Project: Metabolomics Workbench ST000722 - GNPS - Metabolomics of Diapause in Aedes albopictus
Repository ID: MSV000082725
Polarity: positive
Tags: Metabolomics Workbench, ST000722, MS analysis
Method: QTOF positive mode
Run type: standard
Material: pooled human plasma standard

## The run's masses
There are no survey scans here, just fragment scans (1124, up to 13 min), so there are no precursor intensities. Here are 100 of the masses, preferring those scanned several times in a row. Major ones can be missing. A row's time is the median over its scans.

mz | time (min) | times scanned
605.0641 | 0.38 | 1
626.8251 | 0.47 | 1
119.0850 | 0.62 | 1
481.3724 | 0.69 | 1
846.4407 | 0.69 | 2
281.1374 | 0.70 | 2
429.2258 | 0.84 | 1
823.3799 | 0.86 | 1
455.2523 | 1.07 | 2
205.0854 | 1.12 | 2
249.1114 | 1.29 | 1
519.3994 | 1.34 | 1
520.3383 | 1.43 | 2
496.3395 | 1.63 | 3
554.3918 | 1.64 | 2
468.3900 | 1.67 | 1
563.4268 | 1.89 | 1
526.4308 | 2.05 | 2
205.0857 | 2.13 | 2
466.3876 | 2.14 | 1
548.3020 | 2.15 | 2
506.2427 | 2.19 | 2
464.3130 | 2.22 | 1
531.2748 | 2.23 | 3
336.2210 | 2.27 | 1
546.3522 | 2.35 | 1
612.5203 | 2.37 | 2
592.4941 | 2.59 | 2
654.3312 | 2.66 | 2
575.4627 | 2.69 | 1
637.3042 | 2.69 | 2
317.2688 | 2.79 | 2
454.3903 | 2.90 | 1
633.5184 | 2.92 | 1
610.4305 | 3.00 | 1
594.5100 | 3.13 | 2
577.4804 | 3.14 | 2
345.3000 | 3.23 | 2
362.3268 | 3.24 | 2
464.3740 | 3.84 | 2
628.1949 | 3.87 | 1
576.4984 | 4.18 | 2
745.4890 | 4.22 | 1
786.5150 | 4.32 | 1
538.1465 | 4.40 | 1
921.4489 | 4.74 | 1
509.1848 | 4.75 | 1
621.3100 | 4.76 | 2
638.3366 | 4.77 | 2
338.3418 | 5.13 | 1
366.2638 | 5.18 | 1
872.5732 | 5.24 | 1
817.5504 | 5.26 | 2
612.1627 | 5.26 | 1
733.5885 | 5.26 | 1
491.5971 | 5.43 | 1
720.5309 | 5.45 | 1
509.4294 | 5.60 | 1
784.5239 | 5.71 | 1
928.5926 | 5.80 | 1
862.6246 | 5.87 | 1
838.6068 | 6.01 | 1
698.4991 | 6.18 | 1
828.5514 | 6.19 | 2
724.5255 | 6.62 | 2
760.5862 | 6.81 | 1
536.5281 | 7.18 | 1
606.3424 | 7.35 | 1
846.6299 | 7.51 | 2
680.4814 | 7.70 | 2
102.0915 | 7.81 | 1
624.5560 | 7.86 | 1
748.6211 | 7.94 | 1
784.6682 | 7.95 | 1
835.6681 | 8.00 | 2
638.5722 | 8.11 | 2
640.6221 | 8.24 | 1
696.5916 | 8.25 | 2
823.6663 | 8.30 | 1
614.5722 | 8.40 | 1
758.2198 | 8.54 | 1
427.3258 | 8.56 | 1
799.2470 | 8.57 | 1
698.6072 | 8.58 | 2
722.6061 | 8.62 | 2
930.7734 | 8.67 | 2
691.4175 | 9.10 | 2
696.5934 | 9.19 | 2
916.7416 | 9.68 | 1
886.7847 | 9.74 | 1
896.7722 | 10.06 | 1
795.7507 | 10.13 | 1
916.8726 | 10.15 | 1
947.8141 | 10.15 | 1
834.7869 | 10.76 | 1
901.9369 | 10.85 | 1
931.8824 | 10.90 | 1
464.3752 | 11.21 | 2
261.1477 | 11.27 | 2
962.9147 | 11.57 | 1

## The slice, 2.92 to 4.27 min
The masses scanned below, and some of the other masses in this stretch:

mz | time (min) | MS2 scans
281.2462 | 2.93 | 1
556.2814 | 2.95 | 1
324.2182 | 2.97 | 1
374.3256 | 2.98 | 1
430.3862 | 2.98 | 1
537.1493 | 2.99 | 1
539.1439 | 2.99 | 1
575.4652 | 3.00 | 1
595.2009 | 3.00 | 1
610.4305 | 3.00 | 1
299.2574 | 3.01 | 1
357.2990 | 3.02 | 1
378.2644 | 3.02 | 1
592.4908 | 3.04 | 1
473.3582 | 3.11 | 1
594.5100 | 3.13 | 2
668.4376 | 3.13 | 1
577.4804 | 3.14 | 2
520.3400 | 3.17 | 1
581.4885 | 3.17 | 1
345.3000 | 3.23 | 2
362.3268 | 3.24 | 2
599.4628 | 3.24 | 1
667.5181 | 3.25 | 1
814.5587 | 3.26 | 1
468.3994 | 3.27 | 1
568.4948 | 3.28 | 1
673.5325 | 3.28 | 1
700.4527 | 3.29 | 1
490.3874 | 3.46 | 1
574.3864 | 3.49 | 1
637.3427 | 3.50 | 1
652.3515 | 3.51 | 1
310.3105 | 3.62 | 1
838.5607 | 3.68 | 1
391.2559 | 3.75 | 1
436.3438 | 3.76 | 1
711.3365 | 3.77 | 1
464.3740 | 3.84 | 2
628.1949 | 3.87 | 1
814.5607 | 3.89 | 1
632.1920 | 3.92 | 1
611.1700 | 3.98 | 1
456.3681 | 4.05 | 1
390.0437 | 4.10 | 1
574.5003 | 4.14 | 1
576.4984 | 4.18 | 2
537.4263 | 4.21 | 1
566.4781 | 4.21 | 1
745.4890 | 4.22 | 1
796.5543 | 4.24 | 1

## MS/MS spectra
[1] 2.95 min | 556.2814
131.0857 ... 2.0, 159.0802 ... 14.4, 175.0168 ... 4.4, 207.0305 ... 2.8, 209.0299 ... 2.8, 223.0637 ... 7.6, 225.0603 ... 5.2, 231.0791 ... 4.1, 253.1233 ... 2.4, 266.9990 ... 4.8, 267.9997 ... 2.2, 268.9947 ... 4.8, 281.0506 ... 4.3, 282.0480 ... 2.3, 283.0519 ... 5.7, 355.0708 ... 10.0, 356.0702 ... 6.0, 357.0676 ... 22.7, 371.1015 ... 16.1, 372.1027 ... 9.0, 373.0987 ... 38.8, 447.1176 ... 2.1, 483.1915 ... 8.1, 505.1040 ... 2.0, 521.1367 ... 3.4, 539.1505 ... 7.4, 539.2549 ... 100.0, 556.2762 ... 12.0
Mass differences fit NH3 to 539.2549. Candidate ion formulas, none certain: C30H42N3O5S+ 0.18.

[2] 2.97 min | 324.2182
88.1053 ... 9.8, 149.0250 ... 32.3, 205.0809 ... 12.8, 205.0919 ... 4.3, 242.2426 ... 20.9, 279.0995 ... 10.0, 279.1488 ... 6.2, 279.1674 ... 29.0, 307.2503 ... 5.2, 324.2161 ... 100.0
Best ion formula, uncertain: C18H30NO4+. A better scan would help confirm this.

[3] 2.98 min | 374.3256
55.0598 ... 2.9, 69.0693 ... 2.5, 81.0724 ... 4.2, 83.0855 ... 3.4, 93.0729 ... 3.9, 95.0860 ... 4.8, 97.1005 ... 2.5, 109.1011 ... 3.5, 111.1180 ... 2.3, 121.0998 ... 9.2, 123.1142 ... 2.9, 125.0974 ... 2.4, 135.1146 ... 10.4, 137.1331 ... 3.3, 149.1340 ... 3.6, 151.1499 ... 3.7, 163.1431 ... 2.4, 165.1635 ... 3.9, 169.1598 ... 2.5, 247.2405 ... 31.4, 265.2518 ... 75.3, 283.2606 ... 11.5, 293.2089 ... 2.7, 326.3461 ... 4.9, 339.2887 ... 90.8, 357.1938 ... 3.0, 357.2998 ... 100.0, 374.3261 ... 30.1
[M+NH4]+ of MG 18:1, C21H40O4. Estimated probability 0.90.
Peak assignments:
  m/z 374.3261 C21H44NO4+ (precursor)
  m/z 357.2998 C21H41O4+ loss of NH3
  m/z 339.2887 C21H39O3+ loss of H2O + NH3
  m/z 265.2518 C18H33O+
  m/z 247.2405 C18H31+
  m/z 95.0860 C7H11+

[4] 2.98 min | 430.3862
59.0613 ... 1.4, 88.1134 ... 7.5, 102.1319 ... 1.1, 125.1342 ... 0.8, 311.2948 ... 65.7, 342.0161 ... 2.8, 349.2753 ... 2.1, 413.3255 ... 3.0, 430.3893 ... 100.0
Candidate ion formulas, none certain: C25H52NO4+ 0.17.

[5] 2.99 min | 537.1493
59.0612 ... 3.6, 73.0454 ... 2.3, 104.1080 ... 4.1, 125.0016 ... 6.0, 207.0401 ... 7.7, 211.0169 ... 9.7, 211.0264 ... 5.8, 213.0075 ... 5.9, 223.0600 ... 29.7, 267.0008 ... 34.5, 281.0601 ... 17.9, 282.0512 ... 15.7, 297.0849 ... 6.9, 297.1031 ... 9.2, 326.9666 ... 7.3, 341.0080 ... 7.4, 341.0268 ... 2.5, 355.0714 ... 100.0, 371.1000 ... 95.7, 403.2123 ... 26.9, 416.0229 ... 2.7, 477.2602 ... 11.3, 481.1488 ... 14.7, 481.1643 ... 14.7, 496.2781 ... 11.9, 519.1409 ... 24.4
Reads as siloxane background ion. A better scan would help confirm this. Estimated probability 0.93.

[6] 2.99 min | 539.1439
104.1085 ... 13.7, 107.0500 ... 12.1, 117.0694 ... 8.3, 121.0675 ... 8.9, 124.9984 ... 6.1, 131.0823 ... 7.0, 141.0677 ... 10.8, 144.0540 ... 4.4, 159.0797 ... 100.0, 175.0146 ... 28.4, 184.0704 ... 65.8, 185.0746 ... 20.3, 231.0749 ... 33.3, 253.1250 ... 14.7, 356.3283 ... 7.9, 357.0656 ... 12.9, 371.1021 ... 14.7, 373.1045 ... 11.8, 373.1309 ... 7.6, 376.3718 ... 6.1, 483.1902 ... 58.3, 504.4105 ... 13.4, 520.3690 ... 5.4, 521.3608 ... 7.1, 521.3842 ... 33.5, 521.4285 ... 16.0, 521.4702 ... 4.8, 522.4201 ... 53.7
Fragments with one fitting formula: 117.0694 C9H9+, 107.0500 C7H7O+.

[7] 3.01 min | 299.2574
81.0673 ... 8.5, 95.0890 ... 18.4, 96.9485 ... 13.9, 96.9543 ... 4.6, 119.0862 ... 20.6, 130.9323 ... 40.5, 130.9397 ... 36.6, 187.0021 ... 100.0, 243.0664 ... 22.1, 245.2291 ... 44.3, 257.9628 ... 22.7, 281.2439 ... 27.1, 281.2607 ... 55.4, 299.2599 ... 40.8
Ion formula C18H35O3+; adduct and structure open. A better scan would help confirm this.

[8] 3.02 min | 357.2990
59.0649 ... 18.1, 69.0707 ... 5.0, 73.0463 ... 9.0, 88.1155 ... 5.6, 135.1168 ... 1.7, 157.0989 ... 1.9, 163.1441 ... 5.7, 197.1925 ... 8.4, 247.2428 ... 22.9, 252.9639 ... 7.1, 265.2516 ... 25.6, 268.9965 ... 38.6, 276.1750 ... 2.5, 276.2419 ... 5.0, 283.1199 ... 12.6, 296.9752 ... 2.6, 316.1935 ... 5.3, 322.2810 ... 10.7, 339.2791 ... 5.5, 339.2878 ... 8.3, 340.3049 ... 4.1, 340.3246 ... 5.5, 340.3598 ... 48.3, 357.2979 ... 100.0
Comes out with scan 3, and the two masses fit one molecule, C21H40O4, as [M+NH4]+ there and [M+H]+ here. The ion is then C21H41O4+.

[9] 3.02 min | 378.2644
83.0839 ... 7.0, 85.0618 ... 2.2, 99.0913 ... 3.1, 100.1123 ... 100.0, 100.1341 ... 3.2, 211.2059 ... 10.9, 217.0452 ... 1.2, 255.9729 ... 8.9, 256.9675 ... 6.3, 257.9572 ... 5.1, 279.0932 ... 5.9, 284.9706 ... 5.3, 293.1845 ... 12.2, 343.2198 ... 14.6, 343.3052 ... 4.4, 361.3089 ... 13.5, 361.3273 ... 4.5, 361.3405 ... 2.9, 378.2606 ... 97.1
Best ion formula, uncertain: C22H36NO4+. A better scan would help confirm this. Estimated probability 0.71.
Peak assignments:
  m/z 378.2606 C22H36NO4+ (precursor)
  m/z 211.2059 C14H27O+ loss of C8H9NO3
  m/z 100.1123 C6H14N+

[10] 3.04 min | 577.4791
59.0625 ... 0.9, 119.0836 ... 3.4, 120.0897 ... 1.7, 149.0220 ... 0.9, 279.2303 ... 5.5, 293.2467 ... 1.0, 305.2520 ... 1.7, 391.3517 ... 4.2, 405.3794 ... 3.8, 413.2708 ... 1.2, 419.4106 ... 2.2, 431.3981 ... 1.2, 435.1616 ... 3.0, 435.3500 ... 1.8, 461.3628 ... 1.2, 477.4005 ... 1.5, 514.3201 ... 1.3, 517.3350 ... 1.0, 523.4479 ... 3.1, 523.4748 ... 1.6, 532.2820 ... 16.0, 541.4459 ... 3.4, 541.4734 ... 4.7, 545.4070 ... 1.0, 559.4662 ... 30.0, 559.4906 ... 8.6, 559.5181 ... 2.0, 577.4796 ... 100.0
Best ion formula, uncertain: C36H65O5+. A better scan would help confirm this.

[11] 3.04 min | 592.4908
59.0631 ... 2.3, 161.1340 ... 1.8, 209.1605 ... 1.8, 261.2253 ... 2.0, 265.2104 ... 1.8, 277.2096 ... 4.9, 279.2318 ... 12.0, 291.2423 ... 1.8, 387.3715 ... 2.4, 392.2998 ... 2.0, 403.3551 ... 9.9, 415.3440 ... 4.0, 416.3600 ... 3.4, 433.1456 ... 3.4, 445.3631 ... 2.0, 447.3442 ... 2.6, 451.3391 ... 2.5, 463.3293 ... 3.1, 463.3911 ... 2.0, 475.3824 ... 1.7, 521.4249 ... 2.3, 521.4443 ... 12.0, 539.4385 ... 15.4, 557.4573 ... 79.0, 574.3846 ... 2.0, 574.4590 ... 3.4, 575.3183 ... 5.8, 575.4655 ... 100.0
C36H66NO5+; most likely C36H62O5 as [M+NH4]+. No structure assigned. Estimated probability 0.89.
Peak assignments:
  m/z 575.4655 C36H63O5+ loss of NH3
  m/z 557.4573 C36H61O4+ loss of H2O + NH3
  m/z 521.4443 C32H59NO4+•
  m/z 403.3551 C27H47O2+ loss of C9H19NO3
  m/z 279.2318 C18H31O2+

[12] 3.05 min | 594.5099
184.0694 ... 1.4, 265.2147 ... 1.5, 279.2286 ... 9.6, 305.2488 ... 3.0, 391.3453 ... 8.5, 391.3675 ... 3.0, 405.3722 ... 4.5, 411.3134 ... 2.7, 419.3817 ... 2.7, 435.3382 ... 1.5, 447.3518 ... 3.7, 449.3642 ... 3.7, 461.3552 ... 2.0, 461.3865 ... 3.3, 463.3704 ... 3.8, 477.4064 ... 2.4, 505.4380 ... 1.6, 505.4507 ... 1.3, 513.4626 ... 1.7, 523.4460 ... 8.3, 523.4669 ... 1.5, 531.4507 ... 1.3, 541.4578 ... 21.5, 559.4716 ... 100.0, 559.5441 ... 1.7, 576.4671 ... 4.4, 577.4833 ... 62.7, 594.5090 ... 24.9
C36H68NO5+; most likely C36H64O5 as [M+NH4]+. No structure assigned. Estimated probability 0.85.
Peak assignments:
  m/z 594.5090 C36H68NO5+ (precursor)
  m/z 577.4833 C36H65O5+ loss of NH3
  m/z 559.4716 C36H63O4+ loss of H2O + NH3
  m/z 541.4578 C36H61O3+ loss of 2 H2O + NH3
  m/z 405.3722 C27H49O2+ loss of C9H19NO3

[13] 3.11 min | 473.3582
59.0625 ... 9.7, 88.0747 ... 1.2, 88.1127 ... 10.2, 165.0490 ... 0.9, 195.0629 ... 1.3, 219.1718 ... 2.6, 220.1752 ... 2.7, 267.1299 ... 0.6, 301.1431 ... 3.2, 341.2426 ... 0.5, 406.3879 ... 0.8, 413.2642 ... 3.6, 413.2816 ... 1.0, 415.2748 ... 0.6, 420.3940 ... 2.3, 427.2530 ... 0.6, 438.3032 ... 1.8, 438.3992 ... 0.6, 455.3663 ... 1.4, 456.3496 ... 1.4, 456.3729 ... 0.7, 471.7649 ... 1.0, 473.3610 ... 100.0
Fragments with one fitting formula: 88.1127 C5H14N+, 88.0747 C4H10NO+.

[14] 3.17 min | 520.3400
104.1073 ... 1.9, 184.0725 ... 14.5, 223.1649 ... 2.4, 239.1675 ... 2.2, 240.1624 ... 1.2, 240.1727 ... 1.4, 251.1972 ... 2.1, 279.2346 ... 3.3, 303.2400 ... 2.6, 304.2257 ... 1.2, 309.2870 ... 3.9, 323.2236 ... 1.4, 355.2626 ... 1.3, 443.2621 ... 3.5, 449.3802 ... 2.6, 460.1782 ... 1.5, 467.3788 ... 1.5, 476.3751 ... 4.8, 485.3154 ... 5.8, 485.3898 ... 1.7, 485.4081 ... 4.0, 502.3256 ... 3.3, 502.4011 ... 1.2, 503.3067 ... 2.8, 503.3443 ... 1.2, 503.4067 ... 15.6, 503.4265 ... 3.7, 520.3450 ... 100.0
Lipid: LPC 18:2 (C26H50NO7P, [M+H]+).
Peak assignments:
  m/z 520.3450 C26H51NO7P+ (precursor)
  m/z 502.3256 C26H49NO6P+ loss of H2O
  m/z 323.2236 C19H31O4+
  m/z 239.1675 C17H21N+•
  m/z 184.0725 C5H15NO4P+
  m/z 104.1073 C5H14NO+

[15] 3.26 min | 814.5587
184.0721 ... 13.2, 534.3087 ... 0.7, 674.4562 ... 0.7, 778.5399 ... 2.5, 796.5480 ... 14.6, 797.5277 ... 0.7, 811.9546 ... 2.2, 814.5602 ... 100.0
Best ion formula, uncertain: C44H81NO10P+. Estimated probability 0.83. Likely class: Glycerophospholipids.
Peak assignments:
  m/z 814.5602 C44H81NO10P+ (precursor)
  m/z 797.5277 C44H78O10P+ loss of NH3
  m/z 796.5480 C44H79NO9P+ loss of H2O
  m/z 778.5399 C44H77NO8P+ loss of 2 H2O
  m/z 184.0721 C5H15NO4P+

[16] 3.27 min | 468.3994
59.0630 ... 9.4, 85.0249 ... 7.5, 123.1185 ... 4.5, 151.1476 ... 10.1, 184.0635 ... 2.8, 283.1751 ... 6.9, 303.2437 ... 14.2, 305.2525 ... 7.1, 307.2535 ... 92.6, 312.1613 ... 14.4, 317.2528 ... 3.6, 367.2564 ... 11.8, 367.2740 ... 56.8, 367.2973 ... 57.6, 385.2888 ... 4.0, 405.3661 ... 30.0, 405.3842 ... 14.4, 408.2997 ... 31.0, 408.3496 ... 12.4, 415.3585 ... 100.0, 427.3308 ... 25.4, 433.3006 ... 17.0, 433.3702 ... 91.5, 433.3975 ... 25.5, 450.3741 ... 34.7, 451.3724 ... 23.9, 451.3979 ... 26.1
Mass differences fit NH3 to 451.3724. Fragments with one fitting formula: 151.1476 C11H19+.

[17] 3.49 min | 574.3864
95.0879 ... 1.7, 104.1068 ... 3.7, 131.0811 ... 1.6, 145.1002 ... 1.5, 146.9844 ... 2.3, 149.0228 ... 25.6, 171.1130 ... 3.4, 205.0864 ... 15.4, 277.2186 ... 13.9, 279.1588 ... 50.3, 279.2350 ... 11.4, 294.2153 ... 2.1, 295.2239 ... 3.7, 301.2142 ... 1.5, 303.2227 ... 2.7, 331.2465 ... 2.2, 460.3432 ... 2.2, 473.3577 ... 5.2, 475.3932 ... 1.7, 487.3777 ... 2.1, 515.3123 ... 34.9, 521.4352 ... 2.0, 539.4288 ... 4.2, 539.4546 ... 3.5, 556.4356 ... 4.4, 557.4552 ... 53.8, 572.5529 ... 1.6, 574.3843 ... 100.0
Mass differences fit C3H9N to 515.3123. Fragments with one fitting formula: 104.1068 C5H14NO+.

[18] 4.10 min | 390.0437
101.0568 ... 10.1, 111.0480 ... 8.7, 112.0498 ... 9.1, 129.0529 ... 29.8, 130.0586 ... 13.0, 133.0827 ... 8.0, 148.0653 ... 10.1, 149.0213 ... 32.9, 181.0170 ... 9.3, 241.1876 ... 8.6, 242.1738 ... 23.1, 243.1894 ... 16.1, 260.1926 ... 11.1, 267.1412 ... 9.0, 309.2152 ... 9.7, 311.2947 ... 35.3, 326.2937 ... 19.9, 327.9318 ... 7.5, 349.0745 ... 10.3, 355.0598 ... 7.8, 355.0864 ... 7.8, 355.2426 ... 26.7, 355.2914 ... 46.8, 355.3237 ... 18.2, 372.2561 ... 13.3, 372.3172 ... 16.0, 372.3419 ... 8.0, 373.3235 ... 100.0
Fragments with one fitting formula: 112.0498 C4H6N3O+.

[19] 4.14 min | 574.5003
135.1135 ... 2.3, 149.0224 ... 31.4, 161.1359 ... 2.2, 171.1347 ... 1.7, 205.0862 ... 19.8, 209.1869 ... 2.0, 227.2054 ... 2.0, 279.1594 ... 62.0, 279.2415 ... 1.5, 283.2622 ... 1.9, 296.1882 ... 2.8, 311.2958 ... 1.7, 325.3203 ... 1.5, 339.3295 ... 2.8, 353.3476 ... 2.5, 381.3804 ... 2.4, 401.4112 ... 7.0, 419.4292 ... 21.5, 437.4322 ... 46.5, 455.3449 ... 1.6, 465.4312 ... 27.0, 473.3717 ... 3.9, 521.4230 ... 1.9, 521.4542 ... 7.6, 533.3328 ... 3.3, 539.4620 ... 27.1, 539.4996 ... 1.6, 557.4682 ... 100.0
Mass differences fit H2O + NH3 to 539.4620. Candidate ion formulas, none certain: C33H68NO6+ 0.23.

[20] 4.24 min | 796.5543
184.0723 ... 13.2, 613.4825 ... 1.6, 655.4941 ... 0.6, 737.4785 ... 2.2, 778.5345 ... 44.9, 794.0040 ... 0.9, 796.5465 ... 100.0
Best ion formula, uncertain: C44H79NO9P+. Estimated probability 0.58.
Peak assignments:
  m/z 796.5465 C44H79NO9P+ (precursor)
  m/z 778.5345 C44H77NO8P+ loss of H2O
  m/z 737.4785 C41H70O9P+ loss of C3H9N
  m/z 184.0723 C5H15NO4P+

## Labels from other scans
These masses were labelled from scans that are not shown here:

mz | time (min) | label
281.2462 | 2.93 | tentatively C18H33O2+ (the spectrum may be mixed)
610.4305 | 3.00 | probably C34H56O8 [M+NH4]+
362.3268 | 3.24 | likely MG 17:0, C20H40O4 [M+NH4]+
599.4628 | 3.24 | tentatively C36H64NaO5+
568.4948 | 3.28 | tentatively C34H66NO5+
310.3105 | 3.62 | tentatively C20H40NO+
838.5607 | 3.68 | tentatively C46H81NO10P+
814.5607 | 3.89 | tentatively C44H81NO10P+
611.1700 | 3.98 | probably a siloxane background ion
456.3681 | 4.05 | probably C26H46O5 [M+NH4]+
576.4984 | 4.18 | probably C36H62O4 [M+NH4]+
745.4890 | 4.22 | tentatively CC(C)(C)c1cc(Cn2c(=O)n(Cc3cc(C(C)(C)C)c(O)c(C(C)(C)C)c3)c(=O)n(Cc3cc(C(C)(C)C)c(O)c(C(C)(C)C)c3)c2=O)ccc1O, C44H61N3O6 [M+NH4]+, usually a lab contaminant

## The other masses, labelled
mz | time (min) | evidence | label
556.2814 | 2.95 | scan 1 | unassigned
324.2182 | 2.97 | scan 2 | tentatively C18H30NO4+
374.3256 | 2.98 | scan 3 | MG 18:1, C21H40O4 [M+NH4]+
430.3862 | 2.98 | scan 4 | unassigned
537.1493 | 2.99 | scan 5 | probably a siloxane background ion
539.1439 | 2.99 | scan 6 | unassigned
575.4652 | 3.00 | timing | probably [M+H]+ of the molecule that gives 592.4908 (C36H62O5)
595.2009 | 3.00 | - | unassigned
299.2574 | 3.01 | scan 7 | probably C18H35O3+
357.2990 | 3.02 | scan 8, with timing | probably [M+H]+ of the molecule that gives 374.3256 (MG 18:1)
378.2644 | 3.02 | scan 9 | tentatively C22H36NO4+
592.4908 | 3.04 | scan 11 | probably C36H62O5 [M+NH4]+
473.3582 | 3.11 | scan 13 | unassigned
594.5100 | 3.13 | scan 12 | probably C36H64O5 [M+NH4]+
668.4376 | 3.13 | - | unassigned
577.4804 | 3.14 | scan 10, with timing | probably [M+H]+ of the molecule that gives 594.5100 (C36H64O5)
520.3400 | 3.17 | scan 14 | LPC 18:2, C26H50NO7P [M+H]+
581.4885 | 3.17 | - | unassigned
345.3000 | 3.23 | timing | probably [M+H]+ of the molecule that gives 362.3268 (likely MG 17:0)
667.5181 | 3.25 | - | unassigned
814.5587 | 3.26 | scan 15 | tentatively C44H81NO10P+
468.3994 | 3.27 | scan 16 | unassigned
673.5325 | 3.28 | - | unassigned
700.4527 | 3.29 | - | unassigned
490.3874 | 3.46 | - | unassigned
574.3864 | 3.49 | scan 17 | unassigned
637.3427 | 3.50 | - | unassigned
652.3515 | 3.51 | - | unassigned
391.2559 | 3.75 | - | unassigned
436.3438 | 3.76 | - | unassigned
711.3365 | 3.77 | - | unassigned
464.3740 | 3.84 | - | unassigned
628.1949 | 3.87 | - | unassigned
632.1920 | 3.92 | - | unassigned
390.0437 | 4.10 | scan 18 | unassigned
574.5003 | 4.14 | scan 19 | unassigned
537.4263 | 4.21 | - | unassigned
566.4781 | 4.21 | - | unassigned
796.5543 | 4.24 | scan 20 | tentatively C44H79NO9P+

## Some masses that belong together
- At 2.98 min, 2 masses probably come from one molecule, MG 18:1 (C21H40O4): 374.3256 [M+NH4]+ and 357.2990 [M+H]+.
- At 3.04 min, 2 masses probably come from one molecule, C36H62O5: 592.4908 [M+NH4]+ and 575.4652 [M+H]+.
- At 3.13 min, 2 masses probably come from one molecule, C36H64O5: 594.5100 [M+NH4]+ and 577.4804 [M+H]+.
- At 3.24 min, 2 masses probably come from one molecule, likely MG 17:0 (C20H40O4): 362.3268 [M+NH4]+ and 345.3000 [M+H]+.